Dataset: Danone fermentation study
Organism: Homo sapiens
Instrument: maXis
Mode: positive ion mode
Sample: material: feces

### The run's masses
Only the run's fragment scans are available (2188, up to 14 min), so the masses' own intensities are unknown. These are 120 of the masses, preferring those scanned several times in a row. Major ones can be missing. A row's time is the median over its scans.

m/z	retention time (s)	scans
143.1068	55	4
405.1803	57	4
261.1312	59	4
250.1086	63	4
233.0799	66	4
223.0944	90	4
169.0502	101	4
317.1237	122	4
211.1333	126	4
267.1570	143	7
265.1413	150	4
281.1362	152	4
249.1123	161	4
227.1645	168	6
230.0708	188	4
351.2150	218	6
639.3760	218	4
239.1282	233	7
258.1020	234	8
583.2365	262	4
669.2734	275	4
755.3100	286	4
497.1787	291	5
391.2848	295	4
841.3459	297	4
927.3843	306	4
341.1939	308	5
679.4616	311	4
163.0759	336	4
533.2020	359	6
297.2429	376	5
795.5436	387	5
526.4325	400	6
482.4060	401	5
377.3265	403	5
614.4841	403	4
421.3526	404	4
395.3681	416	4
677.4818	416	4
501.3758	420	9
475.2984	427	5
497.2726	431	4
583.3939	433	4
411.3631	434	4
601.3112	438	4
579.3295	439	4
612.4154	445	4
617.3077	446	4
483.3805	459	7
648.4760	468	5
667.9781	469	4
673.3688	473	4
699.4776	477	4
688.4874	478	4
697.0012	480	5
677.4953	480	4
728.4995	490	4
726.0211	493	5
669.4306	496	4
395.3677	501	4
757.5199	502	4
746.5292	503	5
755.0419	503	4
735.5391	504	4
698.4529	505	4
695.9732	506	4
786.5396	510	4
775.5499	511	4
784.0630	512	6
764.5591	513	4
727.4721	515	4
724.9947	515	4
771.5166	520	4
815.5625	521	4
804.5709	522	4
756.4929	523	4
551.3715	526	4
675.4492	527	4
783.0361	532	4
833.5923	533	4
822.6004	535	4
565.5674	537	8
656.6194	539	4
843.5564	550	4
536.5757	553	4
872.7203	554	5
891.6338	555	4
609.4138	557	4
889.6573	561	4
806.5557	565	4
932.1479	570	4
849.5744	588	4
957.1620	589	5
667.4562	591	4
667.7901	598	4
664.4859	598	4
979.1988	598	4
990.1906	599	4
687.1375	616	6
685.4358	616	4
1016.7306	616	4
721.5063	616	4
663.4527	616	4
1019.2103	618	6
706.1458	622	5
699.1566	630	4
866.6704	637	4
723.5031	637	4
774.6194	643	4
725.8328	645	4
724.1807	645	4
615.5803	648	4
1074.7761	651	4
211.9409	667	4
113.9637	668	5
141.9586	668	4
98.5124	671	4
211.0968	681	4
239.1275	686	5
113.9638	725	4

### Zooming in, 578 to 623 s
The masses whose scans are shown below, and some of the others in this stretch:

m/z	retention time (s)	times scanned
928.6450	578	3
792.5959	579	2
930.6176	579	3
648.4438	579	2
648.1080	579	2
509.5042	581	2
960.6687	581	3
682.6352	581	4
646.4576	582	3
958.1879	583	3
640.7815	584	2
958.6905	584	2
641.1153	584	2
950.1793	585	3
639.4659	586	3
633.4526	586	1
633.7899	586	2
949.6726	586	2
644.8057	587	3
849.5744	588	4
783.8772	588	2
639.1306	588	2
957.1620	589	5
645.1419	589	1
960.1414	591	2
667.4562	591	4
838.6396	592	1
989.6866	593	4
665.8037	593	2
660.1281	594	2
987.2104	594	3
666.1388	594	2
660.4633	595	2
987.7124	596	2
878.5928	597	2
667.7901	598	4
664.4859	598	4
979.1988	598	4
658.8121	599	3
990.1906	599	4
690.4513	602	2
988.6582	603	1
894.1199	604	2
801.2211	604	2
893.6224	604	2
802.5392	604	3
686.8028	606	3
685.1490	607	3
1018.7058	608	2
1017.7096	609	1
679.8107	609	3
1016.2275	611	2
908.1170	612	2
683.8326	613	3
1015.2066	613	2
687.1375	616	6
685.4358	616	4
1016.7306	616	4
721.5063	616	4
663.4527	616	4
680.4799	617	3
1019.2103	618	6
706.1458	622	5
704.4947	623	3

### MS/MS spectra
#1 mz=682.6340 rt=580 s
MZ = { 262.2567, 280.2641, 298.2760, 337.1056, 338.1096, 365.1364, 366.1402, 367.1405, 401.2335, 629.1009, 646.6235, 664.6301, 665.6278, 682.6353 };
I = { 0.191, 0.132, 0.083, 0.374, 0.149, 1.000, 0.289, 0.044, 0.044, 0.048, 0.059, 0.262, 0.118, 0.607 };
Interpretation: The ion is C42H84NO5+.

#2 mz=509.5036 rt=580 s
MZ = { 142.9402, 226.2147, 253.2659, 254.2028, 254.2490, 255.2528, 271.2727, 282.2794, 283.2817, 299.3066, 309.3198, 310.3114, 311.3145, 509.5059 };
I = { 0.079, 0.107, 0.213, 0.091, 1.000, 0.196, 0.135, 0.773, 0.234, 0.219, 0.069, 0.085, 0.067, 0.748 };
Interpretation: Ion C32H65N2O2+, likely [M+H]+ of C32H64N2O2; structure open. Class: Fatty Acyls.
Peak formulas, by exact mass: 254.2490 = C16H32NO+; 271.2727 = C16H35N2O+; 282.2794 = C18H36NO+; 299.3066 = C18H39N2O+; 310.3114 = C20H40NO+ loss of C12H25NO; 509.5059 = C32H65N2O2+ precursor
Possible structures for C32H64N2O2 [M+H]+ (probability): N-[2-(tetradecanoylamino)ethyl]hexadecanamide, CCCCCCCCCCCCCCCC(=O)NCCNC(=O)CCCCCCCCCCCCC: 50%; not listed: 50%

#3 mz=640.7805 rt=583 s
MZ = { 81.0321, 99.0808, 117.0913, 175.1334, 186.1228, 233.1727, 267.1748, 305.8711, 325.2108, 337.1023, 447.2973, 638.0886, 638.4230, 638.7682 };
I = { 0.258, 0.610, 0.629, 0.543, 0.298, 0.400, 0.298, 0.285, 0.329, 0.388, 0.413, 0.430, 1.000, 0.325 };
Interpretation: By mass alone: 117.0913 C6H13O2+, 99.0808 C6H11O+. No confident formula. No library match.

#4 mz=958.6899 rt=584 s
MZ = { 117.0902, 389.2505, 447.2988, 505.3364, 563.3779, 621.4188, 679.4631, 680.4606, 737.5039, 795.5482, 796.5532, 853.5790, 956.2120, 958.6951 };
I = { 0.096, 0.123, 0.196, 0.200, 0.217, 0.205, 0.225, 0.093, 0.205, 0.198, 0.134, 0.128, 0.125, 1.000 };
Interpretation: No confident formula. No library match.

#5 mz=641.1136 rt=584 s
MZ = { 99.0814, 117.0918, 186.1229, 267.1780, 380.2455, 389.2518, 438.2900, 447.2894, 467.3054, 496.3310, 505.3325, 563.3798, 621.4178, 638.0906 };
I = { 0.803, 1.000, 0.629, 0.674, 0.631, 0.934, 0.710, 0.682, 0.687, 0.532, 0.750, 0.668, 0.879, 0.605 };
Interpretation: Best ion formula, uncertain: C30H25O16+. A better scan would help confirm this. Much of the strong signal is not assigned to this ion.

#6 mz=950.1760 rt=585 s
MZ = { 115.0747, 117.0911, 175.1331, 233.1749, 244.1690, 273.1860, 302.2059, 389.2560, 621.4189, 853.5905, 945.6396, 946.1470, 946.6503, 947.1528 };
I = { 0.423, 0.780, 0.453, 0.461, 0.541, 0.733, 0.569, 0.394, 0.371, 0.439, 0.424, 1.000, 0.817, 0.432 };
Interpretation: By mass alone: 117.0911 C6H13O2+. No confident formula. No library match.

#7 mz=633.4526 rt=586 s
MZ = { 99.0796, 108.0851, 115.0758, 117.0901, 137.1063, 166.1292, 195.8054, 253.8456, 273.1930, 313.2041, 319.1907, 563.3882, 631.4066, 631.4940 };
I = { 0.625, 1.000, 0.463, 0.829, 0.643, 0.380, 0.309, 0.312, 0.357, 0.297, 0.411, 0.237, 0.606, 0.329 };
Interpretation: By mass alone: 137.1063 C8H13N2+, 115.0758 C6H11O2+. No confident formula. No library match.

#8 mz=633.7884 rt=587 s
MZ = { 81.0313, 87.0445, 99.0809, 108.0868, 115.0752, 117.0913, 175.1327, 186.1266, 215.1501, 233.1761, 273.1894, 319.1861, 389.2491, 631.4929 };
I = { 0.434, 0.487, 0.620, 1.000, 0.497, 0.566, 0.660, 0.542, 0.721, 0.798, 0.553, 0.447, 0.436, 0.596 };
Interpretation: By mass alone: 117.0913 C6H13O2+, 99.0809 C6H11O+, 87.0445 C4H7O2+. No confident formula. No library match.

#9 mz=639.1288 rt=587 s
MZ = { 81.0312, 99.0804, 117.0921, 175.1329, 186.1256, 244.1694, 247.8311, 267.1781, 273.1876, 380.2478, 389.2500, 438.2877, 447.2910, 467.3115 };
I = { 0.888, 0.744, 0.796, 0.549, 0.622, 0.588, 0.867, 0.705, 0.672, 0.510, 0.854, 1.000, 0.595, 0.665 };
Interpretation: By mass alone: 99.0804 C6H11O+. No confident formula. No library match.

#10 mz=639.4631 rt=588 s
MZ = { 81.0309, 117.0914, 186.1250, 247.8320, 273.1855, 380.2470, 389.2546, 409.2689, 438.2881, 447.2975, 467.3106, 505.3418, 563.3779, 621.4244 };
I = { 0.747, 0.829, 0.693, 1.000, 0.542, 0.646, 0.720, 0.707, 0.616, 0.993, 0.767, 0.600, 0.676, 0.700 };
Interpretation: By mass alone: 117.0914 C6H13O2+. No confident formula. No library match.

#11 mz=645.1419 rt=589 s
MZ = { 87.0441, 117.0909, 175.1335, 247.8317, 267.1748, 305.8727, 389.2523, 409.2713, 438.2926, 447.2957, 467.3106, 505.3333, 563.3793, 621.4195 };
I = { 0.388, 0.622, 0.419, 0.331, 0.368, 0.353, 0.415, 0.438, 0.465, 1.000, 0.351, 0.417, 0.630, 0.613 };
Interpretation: By mass alone: 87.0441 C4H7O2+. No confident formula. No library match.

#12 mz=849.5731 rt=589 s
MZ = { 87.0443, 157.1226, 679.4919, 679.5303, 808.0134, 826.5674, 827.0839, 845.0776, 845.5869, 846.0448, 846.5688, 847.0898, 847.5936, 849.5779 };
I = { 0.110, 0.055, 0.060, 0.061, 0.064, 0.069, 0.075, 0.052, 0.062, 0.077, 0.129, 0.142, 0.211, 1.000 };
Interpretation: By mass alone: 157.1226 C9H17O2+, 87.0443 C4H7O2+. No confident formula. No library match.

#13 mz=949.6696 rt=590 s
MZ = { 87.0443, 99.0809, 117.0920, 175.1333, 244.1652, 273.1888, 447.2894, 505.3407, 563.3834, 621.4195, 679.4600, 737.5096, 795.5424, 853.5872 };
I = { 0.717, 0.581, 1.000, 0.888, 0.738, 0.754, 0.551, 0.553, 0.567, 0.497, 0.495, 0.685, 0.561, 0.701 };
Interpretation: By mass alone: 99.0809 C6H11O+, 87.0443 C4H7O2+. No confident formula. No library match.

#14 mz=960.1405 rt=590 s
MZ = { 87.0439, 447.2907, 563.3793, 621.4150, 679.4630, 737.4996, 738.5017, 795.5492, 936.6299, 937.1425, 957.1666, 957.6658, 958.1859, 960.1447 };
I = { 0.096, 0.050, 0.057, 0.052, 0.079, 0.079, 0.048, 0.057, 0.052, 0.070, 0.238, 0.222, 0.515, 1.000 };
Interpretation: By mass alone: 87.0439 C4H7O2+. No confident formula. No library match.

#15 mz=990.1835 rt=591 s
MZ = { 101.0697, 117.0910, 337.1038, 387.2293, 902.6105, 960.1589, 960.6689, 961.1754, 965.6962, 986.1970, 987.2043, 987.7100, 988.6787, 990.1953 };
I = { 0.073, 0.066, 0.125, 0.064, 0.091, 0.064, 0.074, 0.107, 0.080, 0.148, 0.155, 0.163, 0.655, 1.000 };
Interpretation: By mass alone: 117.0910 C6H13O2+. No confident formula. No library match.

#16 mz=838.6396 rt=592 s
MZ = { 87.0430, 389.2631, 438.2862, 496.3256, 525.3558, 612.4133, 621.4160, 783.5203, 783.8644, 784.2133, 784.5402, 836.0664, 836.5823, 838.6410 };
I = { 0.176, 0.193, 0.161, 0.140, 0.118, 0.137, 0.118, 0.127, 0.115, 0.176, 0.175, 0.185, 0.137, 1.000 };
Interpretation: Best ion formula, uncertain: C46H89NNaO10+. Another ion of the same compound would help confirm this.

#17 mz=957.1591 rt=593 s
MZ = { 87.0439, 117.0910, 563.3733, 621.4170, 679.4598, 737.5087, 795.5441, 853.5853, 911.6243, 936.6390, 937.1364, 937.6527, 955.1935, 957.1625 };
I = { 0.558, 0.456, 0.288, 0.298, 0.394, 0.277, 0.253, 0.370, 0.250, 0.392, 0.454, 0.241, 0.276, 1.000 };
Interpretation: By mass alone: 117.0910 C6H13O2+, 87.0439 C4H7O2+. No confident formula. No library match.

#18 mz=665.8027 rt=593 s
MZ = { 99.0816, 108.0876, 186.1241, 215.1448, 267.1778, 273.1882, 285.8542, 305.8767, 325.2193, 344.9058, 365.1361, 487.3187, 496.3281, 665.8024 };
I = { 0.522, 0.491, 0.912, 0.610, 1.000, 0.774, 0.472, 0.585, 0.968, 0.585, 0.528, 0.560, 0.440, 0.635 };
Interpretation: Likely inorganic or metal-containing ion. A better scan would help confirm this.

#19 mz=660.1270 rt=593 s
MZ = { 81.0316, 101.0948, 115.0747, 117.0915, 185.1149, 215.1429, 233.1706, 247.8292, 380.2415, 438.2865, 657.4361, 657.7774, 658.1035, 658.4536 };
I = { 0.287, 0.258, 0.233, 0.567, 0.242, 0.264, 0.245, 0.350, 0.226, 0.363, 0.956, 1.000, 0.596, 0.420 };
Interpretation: By mass alone: 117.0915 C6H13O2+. No confident formula. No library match.

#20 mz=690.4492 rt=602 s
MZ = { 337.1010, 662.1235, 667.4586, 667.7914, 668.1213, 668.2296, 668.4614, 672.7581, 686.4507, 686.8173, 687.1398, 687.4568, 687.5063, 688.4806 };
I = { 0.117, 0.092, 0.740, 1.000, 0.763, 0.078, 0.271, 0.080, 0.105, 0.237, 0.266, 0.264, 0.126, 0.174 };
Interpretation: No confident formula. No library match.

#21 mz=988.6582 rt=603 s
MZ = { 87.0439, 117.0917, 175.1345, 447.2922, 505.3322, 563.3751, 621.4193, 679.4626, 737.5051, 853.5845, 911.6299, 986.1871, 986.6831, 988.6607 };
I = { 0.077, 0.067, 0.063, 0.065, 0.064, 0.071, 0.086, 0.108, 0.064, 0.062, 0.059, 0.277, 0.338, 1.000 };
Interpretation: By mass alone: 117.0917 C6H13O2+, 87.0439 C4H7O2+. No confident formula. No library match.

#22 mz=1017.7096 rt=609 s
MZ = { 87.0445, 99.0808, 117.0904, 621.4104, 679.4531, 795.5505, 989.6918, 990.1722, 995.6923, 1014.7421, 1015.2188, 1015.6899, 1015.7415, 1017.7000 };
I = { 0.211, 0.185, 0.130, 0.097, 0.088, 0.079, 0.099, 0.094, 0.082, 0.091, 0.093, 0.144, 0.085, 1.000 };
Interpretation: By mass alone: 99.0808 C6H11O+, 87.0445 C4H7O2+. No confident formula. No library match.

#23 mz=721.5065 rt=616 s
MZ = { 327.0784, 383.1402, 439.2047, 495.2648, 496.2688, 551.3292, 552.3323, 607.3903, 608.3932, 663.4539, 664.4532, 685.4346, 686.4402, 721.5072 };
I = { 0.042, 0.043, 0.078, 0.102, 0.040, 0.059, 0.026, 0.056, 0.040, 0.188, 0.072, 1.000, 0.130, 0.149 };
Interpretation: Best ion formula, uncertain: C44H70N2O4P+. Another ion of the same compound would help confirm this. Much of the strong signal is not assigned to this ion.

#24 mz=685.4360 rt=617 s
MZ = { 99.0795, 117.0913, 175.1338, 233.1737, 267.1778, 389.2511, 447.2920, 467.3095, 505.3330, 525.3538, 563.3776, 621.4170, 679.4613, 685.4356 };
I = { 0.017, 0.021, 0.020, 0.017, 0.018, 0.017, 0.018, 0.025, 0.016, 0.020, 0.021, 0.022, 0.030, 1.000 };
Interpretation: Best ion formula, uncertain: C42H63NaO4P+. Another ion of the same compound would help confirm this.

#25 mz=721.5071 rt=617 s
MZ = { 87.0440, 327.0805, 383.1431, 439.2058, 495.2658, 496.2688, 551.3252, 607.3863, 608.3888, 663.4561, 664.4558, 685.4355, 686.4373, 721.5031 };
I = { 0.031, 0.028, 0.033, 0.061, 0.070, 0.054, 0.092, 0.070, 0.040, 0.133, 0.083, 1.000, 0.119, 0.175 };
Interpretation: Best ion formula, uncertain: C44H70N2O4P+. Another ion of the same compound would help confirm this. Much of the strong signal is not assigned to this ion.

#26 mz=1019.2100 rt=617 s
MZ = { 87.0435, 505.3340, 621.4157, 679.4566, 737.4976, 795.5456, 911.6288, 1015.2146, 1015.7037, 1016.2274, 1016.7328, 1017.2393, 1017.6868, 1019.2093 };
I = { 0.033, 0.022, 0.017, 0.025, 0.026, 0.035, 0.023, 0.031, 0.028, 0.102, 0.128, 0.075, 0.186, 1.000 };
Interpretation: By mass alone: 87.0435 C4H7O2+. No confident formula. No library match.

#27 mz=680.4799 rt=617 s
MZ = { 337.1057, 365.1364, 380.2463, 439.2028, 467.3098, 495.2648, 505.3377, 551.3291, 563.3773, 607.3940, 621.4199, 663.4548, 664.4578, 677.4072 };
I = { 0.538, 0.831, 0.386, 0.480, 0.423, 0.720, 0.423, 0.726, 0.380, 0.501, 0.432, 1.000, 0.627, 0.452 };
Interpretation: Best ion formula, uncertain: C42H67NO4P+. A better scan would help confirm this.

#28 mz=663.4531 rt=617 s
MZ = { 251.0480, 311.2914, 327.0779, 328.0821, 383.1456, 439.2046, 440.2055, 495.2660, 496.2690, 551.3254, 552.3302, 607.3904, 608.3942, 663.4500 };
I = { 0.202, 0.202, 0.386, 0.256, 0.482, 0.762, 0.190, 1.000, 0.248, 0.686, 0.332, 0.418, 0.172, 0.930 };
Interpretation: Likely Tris(2,4-di-tert-butylphenyl)phosphate, CC(C)(C)c1ccc(OP(=O)(Oc2ccc(C(C)(C)C)cc2C(C)(C)C)Oc2ccc(C(C)(C)C)cc2C(C)(C)C)c(C(C)(C)C)c1 (C42H63O4P, [M+H]+). Class: Organic phosphoric acids and derivatives.
Peak formulas, by exact mass: 327.0779 = C18H16O4P+; 439.2046 = C26H32O4P+; 495.2660 = C30H40O4P+ loss of C12H24; 551.3254 = C34H48O4P+ loss of C8H16; 607.3904 = C38H56O4P+ loss of C4H8; 663.4500 = C42H64O4P+ precursor
Possible structures for C42H63O4P [M+H]+ (probability): Tris(2,4-di-tert-butylphenyl)phosphate, CC(C)(C)c1ccc(OP(=O)(Oc2ccc(C(C)(C)C)cc2C(C)(C)C)Oc2ccc(C(C)(C)C)cc2C(C)(C)C)c(C(C)(C)C)c1: 80%; not listed: 20%

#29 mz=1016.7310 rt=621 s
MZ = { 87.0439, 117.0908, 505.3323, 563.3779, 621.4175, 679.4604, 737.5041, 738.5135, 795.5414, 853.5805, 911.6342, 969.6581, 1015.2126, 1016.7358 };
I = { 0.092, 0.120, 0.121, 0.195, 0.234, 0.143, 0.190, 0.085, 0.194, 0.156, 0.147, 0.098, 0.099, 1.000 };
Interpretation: By mass alone: 87.0439 C4H7O2+. No confident formula. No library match.

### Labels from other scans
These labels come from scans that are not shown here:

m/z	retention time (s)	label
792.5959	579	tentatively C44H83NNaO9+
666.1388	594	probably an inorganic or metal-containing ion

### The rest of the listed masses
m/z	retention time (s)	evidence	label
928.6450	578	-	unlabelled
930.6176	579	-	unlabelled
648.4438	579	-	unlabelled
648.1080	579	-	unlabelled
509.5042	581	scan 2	probably C32H64N2O2 [M+H]+
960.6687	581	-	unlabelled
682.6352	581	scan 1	probably C42H84NO5+
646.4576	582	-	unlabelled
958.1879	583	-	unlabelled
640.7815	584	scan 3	unlabelled
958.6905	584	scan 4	unlabelled
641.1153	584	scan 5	tentatively C30H25O16+ (the spectrum may be mixed)
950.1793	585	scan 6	unlabelled
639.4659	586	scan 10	unlabelled
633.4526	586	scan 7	unlabelled
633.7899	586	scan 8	unlabelled
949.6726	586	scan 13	unlabelled
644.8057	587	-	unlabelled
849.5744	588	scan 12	unlabelled
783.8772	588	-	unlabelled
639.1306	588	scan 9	unlabelled
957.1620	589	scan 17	unlabelled
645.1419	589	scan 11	unlabelled
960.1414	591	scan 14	unlabelled
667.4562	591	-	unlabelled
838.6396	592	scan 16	tentatively C46H89NNaO10+
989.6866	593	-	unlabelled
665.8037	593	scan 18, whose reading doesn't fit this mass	unlabelled
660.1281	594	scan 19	unlabelled
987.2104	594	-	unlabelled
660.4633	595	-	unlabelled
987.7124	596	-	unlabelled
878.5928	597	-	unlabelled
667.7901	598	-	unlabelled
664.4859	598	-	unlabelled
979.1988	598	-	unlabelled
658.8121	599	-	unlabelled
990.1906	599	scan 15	unlabelled
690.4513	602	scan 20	unlabelled
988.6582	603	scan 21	unlabelled
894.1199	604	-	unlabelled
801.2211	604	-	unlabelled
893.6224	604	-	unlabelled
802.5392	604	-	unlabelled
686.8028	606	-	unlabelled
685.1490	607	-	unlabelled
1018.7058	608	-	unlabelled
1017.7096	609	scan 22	unlabelled
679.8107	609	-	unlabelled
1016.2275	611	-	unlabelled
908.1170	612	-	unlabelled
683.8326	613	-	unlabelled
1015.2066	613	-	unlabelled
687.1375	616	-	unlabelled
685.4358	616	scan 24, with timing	probably [M+Na]+ of the molecule that gives 663.4527 (likely Tris(2,4-di-tert-butylphenyl)phosphate), usually a lab contaminant
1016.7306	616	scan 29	unlabelled
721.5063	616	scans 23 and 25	tentatively C44H70N2O4P+ (the spectrum may be mixed)
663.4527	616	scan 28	likely Tris(2,4-di-tert-butylphenyl)phosphate, C42H63O4P [M+H]+, usually a lab contaminant
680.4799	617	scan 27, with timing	probably [M+NH4]+ of the molecule that gives 663.4527 (likely Tris(2,4-di-tert-butylphenyl)phosphate), usually a lab contaminant
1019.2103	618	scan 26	unlabelled
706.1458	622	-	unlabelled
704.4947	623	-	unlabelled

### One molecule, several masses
- At 616 s, 3 masses probably come from one molecule, likely Tris(2,4-di-tert-butylphenyl)phosphate (C42H63O4P), usually a lab contaminant: 663.4527 [M+H]+, 685.4358 [M+Na]+ and 680.4799 [M+NH4]+.